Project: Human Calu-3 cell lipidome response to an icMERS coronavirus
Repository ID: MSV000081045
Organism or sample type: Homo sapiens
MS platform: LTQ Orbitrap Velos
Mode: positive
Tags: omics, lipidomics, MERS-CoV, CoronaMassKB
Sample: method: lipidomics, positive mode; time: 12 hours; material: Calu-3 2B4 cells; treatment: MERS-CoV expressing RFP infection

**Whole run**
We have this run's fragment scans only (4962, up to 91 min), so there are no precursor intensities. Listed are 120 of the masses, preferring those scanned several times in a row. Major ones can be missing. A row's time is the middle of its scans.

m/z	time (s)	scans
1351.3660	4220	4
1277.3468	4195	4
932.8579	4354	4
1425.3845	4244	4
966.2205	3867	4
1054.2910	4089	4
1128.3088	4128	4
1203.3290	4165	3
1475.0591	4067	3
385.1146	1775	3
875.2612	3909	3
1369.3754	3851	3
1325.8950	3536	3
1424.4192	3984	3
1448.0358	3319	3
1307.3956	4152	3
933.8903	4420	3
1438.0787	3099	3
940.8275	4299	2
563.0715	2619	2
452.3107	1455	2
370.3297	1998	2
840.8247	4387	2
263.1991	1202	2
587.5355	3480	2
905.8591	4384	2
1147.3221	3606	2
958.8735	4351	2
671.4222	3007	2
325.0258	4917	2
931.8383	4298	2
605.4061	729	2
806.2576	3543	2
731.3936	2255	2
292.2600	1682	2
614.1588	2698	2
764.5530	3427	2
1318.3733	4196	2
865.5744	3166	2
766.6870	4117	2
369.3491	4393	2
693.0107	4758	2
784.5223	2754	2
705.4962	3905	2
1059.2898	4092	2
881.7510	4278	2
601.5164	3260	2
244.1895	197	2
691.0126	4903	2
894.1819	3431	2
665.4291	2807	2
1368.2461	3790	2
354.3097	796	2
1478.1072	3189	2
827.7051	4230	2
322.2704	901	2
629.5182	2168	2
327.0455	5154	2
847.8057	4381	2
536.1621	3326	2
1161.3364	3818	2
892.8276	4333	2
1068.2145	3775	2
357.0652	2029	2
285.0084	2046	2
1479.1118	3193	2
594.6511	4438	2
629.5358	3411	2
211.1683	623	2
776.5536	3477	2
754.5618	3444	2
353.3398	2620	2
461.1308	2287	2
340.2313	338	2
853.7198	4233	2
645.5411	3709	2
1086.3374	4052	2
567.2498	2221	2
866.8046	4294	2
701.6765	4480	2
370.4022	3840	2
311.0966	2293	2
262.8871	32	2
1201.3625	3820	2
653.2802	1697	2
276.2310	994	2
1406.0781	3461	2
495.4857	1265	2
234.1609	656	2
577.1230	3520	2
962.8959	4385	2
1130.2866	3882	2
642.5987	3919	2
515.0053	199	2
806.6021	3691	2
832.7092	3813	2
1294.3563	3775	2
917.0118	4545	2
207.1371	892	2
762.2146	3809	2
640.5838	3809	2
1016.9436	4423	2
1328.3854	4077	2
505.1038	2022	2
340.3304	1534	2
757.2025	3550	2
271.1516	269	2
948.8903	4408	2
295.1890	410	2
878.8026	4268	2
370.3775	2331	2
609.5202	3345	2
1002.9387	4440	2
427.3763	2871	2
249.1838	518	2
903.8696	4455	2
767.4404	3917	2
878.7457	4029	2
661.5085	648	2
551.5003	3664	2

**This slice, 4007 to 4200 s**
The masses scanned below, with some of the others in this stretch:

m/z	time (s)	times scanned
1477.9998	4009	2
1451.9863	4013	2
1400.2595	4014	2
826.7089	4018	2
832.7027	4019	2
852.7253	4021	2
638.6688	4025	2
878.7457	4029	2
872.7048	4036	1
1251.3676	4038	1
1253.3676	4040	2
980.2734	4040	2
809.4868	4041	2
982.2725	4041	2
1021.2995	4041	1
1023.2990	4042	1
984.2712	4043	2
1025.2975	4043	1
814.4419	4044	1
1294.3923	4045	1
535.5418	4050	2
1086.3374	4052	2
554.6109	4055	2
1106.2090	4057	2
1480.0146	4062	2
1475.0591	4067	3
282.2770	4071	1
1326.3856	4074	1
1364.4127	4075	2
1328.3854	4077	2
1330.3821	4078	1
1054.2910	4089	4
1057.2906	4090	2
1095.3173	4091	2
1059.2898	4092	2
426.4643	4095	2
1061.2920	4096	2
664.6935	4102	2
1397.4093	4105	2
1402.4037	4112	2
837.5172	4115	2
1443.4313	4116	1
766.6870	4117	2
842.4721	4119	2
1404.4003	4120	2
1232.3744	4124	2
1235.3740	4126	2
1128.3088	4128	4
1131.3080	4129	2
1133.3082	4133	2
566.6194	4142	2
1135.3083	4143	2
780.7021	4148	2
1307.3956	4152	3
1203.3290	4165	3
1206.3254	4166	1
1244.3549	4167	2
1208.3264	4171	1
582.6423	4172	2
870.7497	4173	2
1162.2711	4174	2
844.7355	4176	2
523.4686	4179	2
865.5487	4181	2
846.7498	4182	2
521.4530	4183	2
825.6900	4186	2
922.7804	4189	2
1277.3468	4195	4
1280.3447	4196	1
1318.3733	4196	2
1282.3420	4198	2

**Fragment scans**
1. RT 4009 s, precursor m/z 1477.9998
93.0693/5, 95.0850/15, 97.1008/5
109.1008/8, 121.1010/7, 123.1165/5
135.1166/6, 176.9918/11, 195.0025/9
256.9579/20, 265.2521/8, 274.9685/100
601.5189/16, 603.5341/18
A weak lead: CL 72:5, C81H148O17P2, [M+Na]+. (p = 0.57).
Fragment ions: 274.9685 = C3H10NaO9P2+; 265.2521 = C18H33O+; 256.9579 = C3H8NaO8P2+; 195.0025 = C3H9NaO6P+; 176.9918 = C3H7NaO5P+; 135.1166 = C10H15+; 123.1165 = C9H15+; 121.1010 = C9H13+; 109.1008 = C8H13+; 97.1008 = C7H13+; 95.0850 = C7H11+; 93.0693 = C7H9+

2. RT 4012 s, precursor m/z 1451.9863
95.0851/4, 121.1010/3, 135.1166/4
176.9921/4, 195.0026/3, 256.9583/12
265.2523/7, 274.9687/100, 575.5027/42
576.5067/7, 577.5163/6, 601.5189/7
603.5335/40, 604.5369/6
Likely formula C79H146O17P2 ([M+Na]+, ion C79H146NaO17P2+). (p = 0.78).
Fragment ions: 274.9687 = C3H10NaO9P2+; 265.2523 = C18H33O+; 256.9583 = C3H8NaO8P2+; 176.9921 = C3H7NaO5P+; 95.0851 = C7H11+

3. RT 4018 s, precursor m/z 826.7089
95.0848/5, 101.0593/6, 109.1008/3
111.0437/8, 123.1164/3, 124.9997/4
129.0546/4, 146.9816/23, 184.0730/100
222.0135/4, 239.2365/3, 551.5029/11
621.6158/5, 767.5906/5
Low-mass fragments fit 111.0437 C6H7O2+, 101.0593 C5H9O2+. No formula scored well. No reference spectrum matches.

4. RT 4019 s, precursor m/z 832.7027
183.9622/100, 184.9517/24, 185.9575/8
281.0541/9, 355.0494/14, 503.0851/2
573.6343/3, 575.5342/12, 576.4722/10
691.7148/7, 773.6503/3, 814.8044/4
Ion formula probably C48H97NO7P+. The selected precursor is its M+2 isotope peak.

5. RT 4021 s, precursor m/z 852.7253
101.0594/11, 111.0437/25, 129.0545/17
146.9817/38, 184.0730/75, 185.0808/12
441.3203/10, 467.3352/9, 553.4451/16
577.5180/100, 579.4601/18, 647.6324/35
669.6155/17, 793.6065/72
Low-mass fragments fit 129.0545 C6H9O3+, 111.0437 C6H7O2+, 101.0594 C5H9O2+. No formula scored well. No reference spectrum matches.

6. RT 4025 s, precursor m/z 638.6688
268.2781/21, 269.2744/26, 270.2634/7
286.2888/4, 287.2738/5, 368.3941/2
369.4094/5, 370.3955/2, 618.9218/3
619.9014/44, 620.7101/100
Composition C42H86NO2+; not identified further. The selected precursor is its M+2 isotope peak.

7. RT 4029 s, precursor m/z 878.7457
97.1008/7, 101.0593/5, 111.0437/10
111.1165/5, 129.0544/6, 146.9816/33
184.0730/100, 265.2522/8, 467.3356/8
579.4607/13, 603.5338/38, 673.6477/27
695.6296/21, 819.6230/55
Low-mass fragments fit 129.0544 C6H9O3+, 111.0437 C6H7O2+, 97.1008 C7H13+. No formula scored well. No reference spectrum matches.

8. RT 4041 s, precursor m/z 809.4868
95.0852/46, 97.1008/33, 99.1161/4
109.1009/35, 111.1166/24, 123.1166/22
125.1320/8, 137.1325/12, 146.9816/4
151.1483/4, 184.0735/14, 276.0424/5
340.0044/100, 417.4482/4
Low-mass fragments fit 137.1325 C10H17+, 125.1320 C9H17+, 123.1166 C9H15+, 111.1166 C8H15+, 109.1009 C8H13+, 97.1008 C7H13+, 95.0852 C7H11+. No formula scored well. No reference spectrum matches.

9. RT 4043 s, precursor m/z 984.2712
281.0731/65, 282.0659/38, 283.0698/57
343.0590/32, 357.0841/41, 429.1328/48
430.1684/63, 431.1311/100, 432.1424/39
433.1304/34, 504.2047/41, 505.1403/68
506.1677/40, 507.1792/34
Likely siloxane background ion. A better scan would help confirm this. (p = 0.93)

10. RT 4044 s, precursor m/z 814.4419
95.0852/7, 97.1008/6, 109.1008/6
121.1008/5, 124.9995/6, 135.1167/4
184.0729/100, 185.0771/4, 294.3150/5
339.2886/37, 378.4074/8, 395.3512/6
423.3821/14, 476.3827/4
Low-mass fragments fit 109.1008 C8H13+, 97.1008 C7H13+, 95.0852 C7H11+. No formula scored well. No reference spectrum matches.

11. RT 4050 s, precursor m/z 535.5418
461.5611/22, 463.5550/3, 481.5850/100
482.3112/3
Likely inorganic or metal-containing ion. A better scan would help confirm this. (p = 0.78)

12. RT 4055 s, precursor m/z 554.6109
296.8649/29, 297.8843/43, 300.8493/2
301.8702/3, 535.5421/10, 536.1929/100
Likely inorganic or metal-containing ion. (p = 0.65)

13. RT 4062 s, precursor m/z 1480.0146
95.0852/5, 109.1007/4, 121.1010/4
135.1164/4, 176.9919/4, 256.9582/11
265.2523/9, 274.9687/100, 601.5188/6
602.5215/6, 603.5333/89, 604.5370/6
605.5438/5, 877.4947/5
Likely formula C81H150O17P2 ([M+Na]+, ion C81H150NaO17P2+). (p = 0.74). Class: Glycerophospholipids.
Fragment ions: 274.9687 = C3H10NaO9P2+; 265.2523 = C18H33O+; 256.9582 = C3H8NaO8P2+; 176.9919 = C3H7NaO5P+; 135.1164 = C10H15+; 121.1010 = C9H13+; 95.0852 = C7H11+

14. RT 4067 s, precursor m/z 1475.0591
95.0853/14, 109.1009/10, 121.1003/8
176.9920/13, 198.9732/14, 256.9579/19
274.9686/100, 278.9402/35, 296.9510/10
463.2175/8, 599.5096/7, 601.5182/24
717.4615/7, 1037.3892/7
Elutes with scan 13, and the two masses fit one molecule, C81H150O17P2, as [M+Na]+ there and [M+NH4]+ here. The ion is then C81H154NO17P2+.
Fragment ions: 296.9510 = C6H4NO11P+•; 121.1003 = C9H13+; 109.1009 = C8H13+; 95.0853 = C7H11+

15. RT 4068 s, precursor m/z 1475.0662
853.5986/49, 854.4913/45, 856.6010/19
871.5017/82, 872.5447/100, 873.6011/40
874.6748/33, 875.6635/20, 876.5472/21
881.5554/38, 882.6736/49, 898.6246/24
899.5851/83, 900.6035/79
Elutes with scan 13, and together they fit one molecule, C81H150O17P2, as [M+Na]+ there and [M+NH4]+ here. That would make the ion C81H154NO17P2+.

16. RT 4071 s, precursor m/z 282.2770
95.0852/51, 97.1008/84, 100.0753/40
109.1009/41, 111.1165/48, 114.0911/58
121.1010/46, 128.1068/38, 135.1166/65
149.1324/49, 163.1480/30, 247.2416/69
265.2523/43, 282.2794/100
C18H35NO, seen as [M+H]+: FA 18:1 amide.
Fragment ions: 282.2794 = C18H36NO+ (precursor); 265.2523 = C18H33O+ loss of NH3; 247.2416 = C18H31+ loss of H2O + NH3; 149.1324 = C11H17+; 135.1166 = C10H15+; 128.1068 = C7H14NO+ loss of C11H22; 121.1010 = C9H13+; 114.0911 = C6H12NO+ loss of C12H24; 111.1165 = C8H15+ loss of C10H21NO; 109.1009 = C8H13+ loss of C10H23NO; 100.0753 = C5H10NO+ loss of C13H26; 97.1008 = C7H13+ loss of C11H23NO; 95.0852 = C7H11+ loss of C11H25NO

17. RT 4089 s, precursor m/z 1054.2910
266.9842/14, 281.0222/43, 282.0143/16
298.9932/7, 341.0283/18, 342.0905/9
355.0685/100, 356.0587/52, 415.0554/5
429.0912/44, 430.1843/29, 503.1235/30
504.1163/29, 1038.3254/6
Likely siloxane background ion. A better scan would help confirm this. (p = 0.93)

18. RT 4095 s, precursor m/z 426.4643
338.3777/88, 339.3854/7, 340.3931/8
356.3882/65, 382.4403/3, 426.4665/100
Composition C28H60NO+; not identified further. (p = 0.98). Class: Organonitrogen compounds.
Fragment ions: 426.4665 = C28H60NO+ (precursor); 356.3882 = C23H50NO+ loss of C5H10; 340.3931 = C23H50N+ loss of C5H10O; 338.3777 = C23H48N+ loss of C5H12O

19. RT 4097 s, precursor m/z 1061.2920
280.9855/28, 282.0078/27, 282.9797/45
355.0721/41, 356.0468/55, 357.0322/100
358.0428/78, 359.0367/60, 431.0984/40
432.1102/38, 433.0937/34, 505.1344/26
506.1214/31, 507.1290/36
Likely siloxane background ion. A better scan would help confirm this. (p = 0.93)

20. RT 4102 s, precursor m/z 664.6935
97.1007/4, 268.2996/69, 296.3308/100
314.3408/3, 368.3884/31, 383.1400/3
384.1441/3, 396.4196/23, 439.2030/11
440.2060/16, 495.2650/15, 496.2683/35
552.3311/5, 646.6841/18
Likely formula C44H89NO2 ([M+H]+, ion C44H90NO2+). (p = 0.94).
Fragment ions: 646.6841 = C44H88NO+ loss of H2O; 396.4196 = C26H54NO+; 368.3884 = C24H50NO+; 296.3308 = C20H42N+; 268.2996 = C18H38N+; 97.1007 = C7H13+
Chance of each structure for C44H89NO2 [M+H]+: CCCCCCCCCCCCCCCCCCCCCCCC(=O)NC(C)C(O)CCCCCCCCCCCCCCCCC (in silico) 0.06; N-[(2S,3R)-3-hydroxyoctadecan-2-yl]hexacosanamide, CCCCCCCCCCCCCCCCCCCCCCCCCC(=O)NC(C)C(O)CCCCCCCCCCCCCCC 0.06; CCCCCCCCCCCCCCCCCCCCCCCC(=O)NC(CCC)C(O)CCCCCCCCCCCCCCC (in silico) 0.03; CCCCCCCCCCCCCCCCCCCCCCCC(=O)NC(CO)CCCCCCCCCCCCCCCCCC (in silico) 0.03; other 0.82

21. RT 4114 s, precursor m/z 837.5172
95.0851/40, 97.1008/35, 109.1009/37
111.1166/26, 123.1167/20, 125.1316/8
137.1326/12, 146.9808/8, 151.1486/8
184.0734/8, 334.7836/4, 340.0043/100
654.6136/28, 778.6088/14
Low-mass fragments fit 137.1326 C10H17+, 123.1167 C9H15+, 111.1166 C8H15+, 109.1009 C8H13+, 97.1008 C7H13+, 95.0851 C7H11+. No formula scored well. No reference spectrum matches.

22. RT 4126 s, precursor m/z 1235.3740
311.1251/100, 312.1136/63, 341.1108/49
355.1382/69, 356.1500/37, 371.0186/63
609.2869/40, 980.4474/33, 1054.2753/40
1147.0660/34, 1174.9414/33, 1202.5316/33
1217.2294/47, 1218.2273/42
Ion formula probably C58H68NaO28+.

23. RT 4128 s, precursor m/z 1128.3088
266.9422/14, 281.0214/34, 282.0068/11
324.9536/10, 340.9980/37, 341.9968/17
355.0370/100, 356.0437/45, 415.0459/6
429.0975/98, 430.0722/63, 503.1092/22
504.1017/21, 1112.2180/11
Likely siloxane background ion. A better scan would help confirm this. (p = 0.93)

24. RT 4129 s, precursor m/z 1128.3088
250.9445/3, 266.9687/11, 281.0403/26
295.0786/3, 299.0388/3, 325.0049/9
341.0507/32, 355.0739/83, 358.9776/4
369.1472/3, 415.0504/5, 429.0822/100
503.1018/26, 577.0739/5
Likely siloxane background ion. A better scan would help confirm this. (p = 0.93)

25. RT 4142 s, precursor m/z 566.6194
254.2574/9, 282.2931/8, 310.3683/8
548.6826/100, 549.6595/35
Composition C38H80NO+; not identified further. A better scan would help confirm this.

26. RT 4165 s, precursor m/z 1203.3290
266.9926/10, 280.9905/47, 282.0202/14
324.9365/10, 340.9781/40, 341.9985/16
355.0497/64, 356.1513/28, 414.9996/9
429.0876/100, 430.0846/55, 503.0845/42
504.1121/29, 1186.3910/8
Likely siloxane background ion. A better scan would help confirm this. (p = 0.93)

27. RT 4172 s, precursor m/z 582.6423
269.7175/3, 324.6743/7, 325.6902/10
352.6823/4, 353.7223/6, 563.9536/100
Likely inorganic or metal-containing ion. (p = 0.65)

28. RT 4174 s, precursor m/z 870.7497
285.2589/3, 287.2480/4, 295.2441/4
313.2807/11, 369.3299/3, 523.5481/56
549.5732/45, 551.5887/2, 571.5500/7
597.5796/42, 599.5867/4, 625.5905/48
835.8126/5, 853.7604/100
Ion formula probably C55H100NO6+.

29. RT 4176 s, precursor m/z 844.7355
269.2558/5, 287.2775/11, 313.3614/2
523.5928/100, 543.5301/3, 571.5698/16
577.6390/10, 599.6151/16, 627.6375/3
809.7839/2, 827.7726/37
Composition C53H98NO6+; not identified further. A better scan would help confirm this.

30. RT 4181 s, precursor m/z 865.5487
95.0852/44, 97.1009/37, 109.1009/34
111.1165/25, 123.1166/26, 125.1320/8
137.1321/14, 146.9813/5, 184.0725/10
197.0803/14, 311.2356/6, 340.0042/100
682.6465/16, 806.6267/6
Low-mass fragments fit 137.1321 C10H17+, 125.1320 C9H17+, 123.1166 C9H15+, 111.1165 C8H15+, 109.1009 C8H13+, 97.1009 C7H13+, 95.0852 C7H11+. No formula scored well. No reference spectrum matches.

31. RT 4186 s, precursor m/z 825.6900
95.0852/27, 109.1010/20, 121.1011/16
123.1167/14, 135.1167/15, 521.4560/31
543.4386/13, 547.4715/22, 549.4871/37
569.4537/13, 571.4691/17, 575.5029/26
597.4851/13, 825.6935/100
Likely formula C51H94O6 ([M+Na]+, ion C51H94NaO6+). (p = 0.89). Class: Glycerolipids.
Fragment ions: 825.6935 = C51H94NaO6+ (precursor); 597.4851 = C37H66NaO4+; 575.5029 = C37H67O4+; 569.4537 = C35H62NaO4+; 549.4871 = C35H65O4+; 547.4715 = C35H63O4+; 521.4560 = C33H61O4+; 135.1167 = C10H15+; 123.1167 = C9H15+; 121.1011 = C9H13+; 109.1010 = C8H13+; 95.0852 = C7H11+

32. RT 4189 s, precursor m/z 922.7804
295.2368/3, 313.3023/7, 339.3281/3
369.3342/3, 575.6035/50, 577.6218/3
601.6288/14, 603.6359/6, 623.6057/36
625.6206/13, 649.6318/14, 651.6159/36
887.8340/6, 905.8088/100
Ion formula probably C59H104NO6+.

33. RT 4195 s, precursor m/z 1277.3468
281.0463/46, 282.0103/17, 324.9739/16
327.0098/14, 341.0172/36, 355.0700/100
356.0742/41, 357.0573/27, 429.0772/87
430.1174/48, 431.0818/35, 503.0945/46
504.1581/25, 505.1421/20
Likely siloxane background ion. A better scan would help confirm this. (p = 0.93)

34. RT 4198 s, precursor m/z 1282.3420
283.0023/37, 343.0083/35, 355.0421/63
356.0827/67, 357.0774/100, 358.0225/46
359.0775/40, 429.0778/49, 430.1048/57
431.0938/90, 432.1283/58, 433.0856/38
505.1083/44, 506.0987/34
Likely siloxane background ion. A better scan would help confirm this. (p = 0.93)

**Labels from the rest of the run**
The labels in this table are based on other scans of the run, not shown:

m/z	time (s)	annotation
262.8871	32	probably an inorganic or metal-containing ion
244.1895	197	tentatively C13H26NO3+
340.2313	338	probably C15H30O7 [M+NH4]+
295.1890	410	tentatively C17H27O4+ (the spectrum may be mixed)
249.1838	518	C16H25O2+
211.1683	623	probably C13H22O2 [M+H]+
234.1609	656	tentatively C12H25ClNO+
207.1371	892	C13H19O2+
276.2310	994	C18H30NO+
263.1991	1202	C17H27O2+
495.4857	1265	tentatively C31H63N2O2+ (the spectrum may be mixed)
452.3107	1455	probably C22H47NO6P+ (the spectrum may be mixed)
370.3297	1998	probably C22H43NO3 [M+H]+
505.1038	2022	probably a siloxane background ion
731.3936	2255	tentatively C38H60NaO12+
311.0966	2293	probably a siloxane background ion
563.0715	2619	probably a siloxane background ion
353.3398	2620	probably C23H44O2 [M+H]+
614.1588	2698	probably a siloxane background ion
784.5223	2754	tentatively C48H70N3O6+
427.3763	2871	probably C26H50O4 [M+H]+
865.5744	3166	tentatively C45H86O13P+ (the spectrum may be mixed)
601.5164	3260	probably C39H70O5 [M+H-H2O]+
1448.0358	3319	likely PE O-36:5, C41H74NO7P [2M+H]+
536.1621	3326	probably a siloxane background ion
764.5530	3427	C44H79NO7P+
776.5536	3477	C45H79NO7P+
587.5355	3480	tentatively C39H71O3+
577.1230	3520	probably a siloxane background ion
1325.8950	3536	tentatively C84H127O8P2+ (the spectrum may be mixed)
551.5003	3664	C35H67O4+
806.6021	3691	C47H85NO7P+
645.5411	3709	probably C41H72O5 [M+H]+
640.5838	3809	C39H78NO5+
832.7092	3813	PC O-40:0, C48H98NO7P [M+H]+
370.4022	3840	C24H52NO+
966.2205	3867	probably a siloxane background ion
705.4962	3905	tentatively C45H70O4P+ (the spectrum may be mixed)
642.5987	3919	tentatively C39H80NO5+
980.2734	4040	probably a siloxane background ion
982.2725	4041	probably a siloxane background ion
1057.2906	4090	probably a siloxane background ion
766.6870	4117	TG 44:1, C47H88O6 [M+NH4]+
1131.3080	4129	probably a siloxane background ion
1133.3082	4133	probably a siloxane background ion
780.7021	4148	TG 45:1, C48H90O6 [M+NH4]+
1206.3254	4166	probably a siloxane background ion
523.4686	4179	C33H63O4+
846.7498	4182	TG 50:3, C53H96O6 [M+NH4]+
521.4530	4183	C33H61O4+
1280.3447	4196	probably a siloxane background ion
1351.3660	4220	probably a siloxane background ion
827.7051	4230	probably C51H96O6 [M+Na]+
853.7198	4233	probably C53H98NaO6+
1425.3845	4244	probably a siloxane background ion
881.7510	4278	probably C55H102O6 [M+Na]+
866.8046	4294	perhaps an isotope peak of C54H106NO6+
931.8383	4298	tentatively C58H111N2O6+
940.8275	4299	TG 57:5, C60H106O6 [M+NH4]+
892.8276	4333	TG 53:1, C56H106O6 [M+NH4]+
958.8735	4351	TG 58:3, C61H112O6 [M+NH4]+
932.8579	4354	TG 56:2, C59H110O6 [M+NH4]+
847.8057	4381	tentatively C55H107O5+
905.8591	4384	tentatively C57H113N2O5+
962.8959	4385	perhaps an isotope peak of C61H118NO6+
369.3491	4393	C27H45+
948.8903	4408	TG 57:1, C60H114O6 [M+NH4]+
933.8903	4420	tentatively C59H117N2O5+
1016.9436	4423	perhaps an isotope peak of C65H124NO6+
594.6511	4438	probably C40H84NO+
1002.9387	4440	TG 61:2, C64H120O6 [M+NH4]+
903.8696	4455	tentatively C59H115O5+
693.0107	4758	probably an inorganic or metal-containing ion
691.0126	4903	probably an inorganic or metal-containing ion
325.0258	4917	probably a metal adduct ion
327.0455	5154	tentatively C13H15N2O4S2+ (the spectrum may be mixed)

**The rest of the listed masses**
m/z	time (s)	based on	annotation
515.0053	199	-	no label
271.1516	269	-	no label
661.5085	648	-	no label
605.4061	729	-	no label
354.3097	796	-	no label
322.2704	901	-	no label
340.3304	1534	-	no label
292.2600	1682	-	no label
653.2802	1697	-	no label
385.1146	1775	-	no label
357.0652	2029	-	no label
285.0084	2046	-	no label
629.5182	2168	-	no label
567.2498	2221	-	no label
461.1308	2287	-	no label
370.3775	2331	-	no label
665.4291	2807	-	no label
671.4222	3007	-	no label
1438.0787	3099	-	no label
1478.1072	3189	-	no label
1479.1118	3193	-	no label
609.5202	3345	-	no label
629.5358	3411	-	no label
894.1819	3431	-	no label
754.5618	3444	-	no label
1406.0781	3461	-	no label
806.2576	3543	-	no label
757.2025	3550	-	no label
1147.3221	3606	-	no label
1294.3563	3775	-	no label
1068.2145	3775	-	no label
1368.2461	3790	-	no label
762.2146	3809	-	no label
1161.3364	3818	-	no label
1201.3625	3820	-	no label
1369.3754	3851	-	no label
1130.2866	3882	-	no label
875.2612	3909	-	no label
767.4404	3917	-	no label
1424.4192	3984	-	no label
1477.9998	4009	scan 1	tentatively CL 72:5, C81H148O17P2 [M+Na]+
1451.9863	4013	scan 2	probably C79H146O17P2 [M+Na]+
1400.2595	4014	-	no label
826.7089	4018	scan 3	no label
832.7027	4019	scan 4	perhaps an isotope peak of C48H97NO7P+
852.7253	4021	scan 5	no label
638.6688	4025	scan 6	perhaps an isotope peak of C42H86NO2+
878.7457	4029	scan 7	no label
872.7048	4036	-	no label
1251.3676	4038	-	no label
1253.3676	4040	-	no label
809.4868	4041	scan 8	no label
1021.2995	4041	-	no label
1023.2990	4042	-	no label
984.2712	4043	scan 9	probably a siloxane background ion
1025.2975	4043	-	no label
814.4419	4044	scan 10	no label
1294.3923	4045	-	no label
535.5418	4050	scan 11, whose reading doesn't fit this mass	no label
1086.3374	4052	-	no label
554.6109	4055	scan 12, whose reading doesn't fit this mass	no label
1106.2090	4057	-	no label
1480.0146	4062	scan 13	probably C81H150O17P2 [M+Na]+
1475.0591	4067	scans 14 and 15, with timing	probably [M+NH4]+ of the molecule that gives 1480.0146 (C81H150O17P2)
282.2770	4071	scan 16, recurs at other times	putatively FA 18:1 amide, C18H35NO [M+H]+, usually a lab contaminant (perhaps background, or a peak's tail)
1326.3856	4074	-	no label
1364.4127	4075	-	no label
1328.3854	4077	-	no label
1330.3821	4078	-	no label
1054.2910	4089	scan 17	probably a siloxane background ion
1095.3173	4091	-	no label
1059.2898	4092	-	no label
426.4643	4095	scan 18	C28H60NO+
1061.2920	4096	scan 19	probably a siloxane background ion
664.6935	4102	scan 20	probably C44H89NO2 [M+H]+
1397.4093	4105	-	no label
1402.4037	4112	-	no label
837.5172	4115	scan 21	no label
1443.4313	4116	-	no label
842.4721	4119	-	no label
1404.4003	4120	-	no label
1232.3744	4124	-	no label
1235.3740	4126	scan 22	tentatively C58H68NaO28+
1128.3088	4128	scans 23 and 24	probably a siloxane background ion
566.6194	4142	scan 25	probably C38H80NO+
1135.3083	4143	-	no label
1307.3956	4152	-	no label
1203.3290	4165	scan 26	probably a siloxane background ion
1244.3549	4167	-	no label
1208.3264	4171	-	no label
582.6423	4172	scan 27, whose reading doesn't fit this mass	no label
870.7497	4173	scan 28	tentatively C55H100NO6+
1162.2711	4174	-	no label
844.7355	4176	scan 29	probably C53H98NO6+
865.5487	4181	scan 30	no label
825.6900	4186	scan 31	probably C51H94O6 [M+Na]+
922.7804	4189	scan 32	tentatively C59H104NO6+
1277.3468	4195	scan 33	probably a siloxane background ion
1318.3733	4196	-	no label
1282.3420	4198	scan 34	probably a siloxane background ion
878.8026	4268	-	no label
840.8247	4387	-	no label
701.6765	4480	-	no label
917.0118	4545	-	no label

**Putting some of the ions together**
- At 4062 s, 2 masses probably come from one molecule, C81H150O17P2: 1480.0146 [M+Na]+ and 1475.0591 [M+NH4]+.